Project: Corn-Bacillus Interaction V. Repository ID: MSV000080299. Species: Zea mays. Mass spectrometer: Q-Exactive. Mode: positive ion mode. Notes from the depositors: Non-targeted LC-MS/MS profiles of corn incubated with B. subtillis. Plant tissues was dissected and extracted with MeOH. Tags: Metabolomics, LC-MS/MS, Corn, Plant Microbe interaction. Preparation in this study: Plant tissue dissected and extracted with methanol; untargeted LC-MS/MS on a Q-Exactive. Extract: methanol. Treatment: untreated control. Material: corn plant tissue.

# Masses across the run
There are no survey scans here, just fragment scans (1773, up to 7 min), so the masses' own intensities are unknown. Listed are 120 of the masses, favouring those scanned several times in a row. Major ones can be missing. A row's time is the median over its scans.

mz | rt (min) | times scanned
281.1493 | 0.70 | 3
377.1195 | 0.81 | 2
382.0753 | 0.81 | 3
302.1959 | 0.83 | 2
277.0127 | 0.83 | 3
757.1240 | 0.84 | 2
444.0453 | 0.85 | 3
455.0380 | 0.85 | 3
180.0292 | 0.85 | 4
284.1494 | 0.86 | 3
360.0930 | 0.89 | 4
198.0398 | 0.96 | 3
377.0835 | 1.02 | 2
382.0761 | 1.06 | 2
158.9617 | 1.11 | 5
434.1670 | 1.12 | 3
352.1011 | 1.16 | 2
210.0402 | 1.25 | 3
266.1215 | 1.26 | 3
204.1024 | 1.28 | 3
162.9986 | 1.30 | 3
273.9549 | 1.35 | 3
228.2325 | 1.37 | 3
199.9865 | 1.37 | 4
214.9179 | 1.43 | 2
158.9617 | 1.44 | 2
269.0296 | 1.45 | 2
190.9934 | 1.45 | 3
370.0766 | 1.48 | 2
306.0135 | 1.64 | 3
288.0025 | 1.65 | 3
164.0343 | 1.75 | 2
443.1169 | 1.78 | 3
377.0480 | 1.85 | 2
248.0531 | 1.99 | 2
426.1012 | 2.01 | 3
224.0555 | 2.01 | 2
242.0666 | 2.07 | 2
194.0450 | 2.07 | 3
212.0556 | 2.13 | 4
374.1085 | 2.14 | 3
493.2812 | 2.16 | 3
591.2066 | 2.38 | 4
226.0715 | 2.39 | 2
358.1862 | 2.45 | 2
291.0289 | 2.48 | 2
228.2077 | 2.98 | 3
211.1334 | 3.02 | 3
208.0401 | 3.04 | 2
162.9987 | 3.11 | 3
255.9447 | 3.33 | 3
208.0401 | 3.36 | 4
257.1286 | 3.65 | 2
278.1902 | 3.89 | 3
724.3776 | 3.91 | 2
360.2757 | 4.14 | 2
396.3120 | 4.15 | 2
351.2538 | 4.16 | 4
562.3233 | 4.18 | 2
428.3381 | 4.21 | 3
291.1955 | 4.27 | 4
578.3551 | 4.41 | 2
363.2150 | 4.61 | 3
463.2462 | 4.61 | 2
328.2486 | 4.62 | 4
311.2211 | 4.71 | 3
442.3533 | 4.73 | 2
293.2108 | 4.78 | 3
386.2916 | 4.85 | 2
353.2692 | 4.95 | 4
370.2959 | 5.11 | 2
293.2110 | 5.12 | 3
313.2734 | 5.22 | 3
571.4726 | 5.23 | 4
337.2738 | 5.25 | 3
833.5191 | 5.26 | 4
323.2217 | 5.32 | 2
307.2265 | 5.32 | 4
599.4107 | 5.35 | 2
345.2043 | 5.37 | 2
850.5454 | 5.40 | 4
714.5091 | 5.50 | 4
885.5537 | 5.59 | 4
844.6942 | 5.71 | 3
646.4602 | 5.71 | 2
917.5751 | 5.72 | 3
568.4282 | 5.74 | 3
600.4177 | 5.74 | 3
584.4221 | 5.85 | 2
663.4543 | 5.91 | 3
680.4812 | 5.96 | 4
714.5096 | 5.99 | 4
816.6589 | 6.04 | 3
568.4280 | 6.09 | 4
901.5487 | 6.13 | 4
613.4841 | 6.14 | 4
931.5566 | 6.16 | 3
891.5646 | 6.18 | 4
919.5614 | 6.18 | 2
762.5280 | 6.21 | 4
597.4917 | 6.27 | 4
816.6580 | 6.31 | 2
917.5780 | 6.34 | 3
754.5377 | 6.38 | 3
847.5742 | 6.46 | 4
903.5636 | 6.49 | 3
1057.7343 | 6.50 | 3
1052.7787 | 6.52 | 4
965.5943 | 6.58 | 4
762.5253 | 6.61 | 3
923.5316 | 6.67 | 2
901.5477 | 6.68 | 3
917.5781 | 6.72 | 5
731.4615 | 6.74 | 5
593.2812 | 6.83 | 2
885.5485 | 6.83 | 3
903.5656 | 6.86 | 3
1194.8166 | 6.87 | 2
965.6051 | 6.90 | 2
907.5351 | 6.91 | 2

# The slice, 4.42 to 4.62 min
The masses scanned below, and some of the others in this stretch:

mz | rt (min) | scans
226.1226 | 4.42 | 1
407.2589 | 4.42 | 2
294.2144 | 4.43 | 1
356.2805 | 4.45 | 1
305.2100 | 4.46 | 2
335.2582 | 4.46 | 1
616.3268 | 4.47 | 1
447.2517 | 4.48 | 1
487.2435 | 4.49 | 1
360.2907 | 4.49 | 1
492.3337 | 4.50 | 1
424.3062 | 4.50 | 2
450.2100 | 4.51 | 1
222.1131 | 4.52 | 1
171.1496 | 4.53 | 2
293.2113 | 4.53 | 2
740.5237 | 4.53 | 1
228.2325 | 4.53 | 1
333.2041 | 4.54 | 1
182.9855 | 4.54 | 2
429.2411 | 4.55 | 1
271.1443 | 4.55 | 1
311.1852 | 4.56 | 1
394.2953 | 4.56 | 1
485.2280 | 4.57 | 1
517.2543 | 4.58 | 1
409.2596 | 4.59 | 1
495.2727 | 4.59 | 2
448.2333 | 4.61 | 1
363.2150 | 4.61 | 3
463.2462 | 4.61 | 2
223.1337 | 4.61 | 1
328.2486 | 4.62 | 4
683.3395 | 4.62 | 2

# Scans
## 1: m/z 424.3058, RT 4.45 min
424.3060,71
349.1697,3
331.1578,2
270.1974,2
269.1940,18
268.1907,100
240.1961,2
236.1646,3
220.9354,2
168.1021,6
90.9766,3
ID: Formula candidates: C24H42NO5+, score 0.54. Assuming C24H42NO5+: fragments: 268.1907 C15H26NO3+, 168.1021 C9H14NO2+.

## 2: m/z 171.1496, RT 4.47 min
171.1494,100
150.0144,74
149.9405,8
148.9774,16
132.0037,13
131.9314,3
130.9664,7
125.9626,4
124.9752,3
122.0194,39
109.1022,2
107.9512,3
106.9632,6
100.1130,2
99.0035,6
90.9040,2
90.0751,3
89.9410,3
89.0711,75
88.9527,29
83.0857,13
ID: Tentative composition C9H19N2O+. This spectrum alone may not be enough to confirm it.

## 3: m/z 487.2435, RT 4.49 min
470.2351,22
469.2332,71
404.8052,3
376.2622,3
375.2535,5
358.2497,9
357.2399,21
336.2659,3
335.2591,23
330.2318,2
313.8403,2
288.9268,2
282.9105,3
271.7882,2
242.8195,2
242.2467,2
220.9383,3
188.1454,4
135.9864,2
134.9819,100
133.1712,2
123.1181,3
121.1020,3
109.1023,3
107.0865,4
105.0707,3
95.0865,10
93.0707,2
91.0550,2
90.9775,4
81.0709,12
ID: Tentative composition C22H41NaO8P+.
Peaks:
m/z 469.2332 C22H39NaO7P+
m/z 335.2591 C21H35O3+
m/z 134.9819 CH5NaO4P+
m/z 107.0865 C8H11+
m/z 95.0865 C7H11+
m/z 81.0709 C6H9+

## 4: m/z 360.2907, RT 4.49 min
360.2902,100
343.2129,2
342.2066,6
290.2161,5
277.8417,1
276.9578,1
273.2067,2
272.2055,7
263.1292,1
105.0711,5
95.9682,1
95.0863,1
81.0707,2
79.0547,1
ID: Small ions: 95.0863 C7H11+, 81.0707 C6H9+, 79.0547 C6H7+.

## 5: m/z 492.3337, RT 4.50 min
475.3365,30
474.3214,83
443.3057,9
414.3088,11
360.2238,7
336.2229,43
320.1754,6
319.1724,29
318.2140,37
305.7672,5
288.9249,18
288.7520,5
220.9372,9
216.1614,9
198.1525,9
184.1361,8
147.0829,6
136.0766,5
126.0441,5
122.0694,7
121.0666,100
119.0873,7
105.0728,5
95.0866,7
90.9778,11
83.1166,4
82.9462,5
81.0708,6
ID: Tentative composition C28H46NO6+. Some main peaks are unassigned, so the spectrum may be mixed.

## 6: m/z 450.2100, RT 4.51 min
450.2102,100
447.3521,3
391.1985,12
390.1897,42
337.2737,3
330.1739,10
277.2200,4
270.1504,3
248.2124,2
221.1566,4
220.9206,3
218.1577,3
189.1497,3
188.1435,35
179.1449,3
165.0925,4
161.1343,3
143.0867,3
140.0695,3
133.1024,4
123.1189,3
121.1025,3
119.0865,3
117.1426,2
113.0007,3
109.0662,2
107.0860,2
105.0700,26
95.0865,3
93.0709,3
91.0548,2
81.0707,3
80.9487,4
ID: Precursor loses C2H4O2 to 390.1897. Small ions: 119.0865 C9H11+, 105.0700 C8H9+, 95.0865 C7H11+, 91.0548 C7H7+, 81.0707 C6H9+.

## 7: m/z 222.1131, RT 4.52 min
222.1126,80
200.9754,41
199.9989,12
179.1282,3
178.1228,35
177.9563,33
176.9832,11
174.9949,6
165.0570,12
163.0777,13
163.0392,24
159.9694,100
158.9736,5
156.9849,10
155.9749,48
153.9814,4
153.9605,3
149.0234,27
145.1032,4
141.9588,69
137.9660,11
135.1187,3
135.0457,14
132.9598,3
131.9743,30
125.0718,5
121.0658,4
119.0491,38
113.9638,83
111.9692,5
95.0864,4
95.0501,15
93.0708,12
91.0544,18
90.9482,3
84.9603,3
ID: Tentative composition C12H16NO3+. This scan alone may not settle the call. Some main peaks are unassigned, so the spectrum may be mixed.

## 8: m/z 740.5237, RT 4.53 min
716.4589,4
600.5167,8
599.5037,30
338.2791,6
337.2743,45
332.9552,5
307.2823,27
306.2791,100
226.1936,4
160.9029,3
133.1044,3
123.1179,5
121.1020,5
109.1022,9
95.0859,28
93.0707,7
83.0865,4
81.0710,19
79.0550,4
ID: Ion C41H75NO8P+, likely [M+H]+ of C41H74NO8P; structure open.
Peaks:
m/z 599.5037 C39H67O4+
m/z 337.2743 C21H37O3+
m/z 306.2791 C20H36NO+
m/z 123.1179 C9H15+
m/z 121.1020 C9H13+
m/z 109.1022 C8H13+
m/z 95.0859 C7H11+
m/z 93.0707 C7H9+
m/z 79.0550 C6H7+

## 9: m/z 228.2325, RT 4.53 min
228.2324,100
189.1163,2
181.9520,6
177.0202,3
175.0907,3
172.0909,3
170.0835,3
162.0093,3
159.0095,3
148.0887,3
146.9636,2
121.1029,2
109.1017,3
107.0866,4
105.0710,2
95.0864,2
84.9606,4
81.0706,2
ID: Tentative composition C14H30NO+.

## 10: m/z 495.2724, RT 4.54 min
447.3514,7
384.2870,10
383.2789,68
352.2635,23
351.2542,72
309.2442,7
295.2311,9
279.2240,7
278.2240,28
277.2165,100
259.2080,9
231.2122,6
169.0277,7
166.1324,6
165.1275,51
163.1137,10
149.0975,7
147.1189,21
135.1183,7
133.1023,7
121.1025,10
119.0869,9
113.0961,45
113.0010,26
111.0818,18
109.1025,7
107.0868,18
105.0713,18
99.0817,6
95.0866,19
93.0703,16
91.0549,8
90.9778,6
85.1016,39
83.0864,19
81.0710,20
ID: Small ions: 93.0703 C7H9+, 91.0549 C7H7+, 85.1016 C6H13+, 83.0864 C6H11+.

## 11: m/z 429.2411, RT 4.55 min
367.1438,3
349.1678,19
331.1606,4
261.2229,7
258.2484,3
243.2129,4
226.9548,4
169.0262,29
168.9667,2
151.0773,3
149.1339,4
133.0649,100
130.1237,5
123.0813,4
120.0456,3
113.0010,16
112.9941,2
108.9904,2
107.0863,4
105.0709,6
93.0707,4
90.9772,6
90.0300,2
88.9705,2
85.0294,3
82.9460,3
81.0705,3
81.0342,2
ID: Tentatively Nandrolone phenpropionate, CC12CCC3C4CCC(=O)C=C4CCC3C1CCC2OC(=O)CCc1ccccc1 or a related isomer (C27H34O3, [M+Na]+). This ion alone may not settle the call.
Peaks:
m/z 261.2229 C18H29O+
m/z 169.0262 C9H6NaO2+
m/z 133.0649 C9H9O+
m/z 123.0813 C8H11O+
m/z 107.0863 C8H11+
m/z 105.0709 C8H9+

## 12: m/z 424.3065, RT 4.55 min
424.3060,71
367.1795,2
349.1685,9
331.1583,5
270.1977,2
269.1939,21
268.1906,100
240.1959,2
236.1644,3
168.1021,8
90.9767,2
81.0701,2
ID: Tentative composition C24H42NO5+. This ion alone may not settle the call.
Peaks:
m/z 424.3060 C24H42NO5+ (precursor)
m/z 268.1906 C15H26NO3+
m/z 168.1021 C9H14NO2+

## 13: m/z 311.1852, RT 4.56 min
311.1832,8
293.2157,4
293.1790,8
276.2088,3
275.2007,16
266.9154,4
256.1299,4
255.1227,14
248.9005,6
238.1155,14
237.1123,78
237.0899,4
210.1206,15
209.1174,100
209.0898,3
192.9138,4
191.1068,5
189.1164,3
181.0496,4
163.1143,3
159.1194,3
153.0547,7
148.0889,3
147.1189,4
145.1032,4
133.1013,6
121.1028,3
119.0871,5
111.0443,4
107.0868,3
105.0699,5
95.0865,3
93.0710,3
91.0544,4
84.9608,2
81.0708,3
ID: Ion C17H27O5+, likely [M+H]+ of C17H26O5; structure open.
Peaks:
m/z 311.1832 C17H27O5+ (precursor)
m/z 255.1227 C13H19O5+
m/z 237.1123 C13H17O4+
m/z 209.1174 C12H17O3+
m/z 191.1068 C12H15O2+
m/z 153.0547 C8H9O3+
m/z 133.1013 C10H13+
m/z 105.0699 C8H9+
m/z 91.0544 C7H7+

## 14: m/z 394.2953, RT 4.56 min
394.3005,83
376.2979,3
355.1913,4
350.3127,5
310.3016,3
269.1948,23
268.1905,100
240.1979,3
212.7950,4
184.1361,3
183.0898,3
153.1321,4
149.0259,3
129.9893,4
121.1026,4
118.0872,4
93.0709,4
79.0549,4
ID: Formula candidates: C23H40NO4+, score 0.40.

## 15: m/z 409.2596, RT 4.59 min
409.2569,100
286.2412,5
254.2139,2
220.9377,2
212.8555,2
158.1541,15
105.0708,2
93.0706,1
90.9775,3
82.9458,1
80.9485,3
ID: Tentative composition C23H37O6+. This scan alone may not settle the call.

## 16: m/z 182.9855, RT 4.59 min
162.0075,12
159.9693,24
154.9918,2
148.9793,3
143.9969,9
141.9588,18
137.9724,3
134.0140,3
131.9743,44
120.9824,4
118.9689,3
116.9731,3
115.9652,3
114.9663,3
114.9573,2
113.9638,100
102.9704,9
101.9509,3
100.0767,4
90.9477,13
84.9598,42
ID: Reads as inorganic or metal-containing ion.

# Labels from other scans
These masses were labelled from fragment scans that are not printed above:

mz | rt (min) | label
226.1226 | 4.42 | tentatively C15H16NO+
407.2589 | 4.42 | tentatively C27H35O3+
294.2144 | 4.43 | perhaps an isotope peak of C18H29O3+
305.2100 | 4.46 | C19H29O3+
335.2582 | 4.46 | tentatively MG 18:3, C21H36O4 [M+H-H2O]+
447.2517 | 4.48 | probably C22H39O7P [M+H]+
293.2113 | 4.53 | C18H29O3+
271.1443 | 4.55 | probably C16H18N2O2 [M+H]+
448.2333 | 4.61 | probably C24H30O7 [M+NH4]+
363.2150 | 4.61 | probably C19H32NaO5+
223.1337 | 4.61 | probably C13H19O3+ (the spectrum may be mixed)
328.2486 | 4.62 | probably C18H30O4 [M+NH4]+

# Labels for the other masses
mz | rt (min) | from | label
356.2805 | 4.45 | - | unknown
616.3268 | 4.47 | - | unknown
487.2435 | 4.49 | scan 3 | tentatively C22H41NaO8P+
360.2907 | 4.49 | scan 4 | unknown
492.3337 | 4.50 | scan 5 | tentatively C28H46NO6+ (the spectrum may be mixed)
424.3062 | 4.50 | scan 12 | tentatively C24H42NO5+
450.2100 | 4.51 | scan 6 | unknown
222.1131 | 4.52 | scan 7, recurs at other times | tentatively C12H16NO3+ (the spectrum may be mixed) (perhaps background, or a peak's tail)
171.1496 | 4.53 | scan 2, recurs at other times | tentatively C9H19N2O+ (perhaps background, or a peak's tail)
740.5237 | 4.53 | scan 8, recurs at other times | probably C41H74NO8P [M+H]+ (perhaps background, or a peak's tail)
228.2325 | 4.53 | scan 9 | tentatively C14H30NO+
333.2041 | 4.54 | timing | probably [M+Na]+ of the molecule that gives 328.2486 (C18H30O4)
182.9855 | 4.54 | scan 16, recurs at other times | probably an inorganic or metal-containing ion (perhaps background, or a peak's tail)
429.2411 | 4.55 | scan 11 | tentatively Nandrolone phenpropionate or an isomer, C27H34O3 [M+Na]+
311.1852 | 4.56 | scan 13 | probably C17H26O5 [M+H]+
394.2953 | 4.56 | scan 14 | unknown
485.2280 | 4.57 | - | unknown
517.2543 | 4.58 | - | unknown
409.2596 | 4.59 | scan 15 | tentatively C23H37O6+
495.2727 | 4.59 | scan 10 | unknown
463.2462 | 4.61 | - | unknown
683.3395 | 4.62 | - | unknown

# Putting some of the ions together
- At 4.62 min, 2 masses probably come from one molecule, C18H30O4: 328.2486 [M+NH4]+ and 333.2041 [M+Na]+.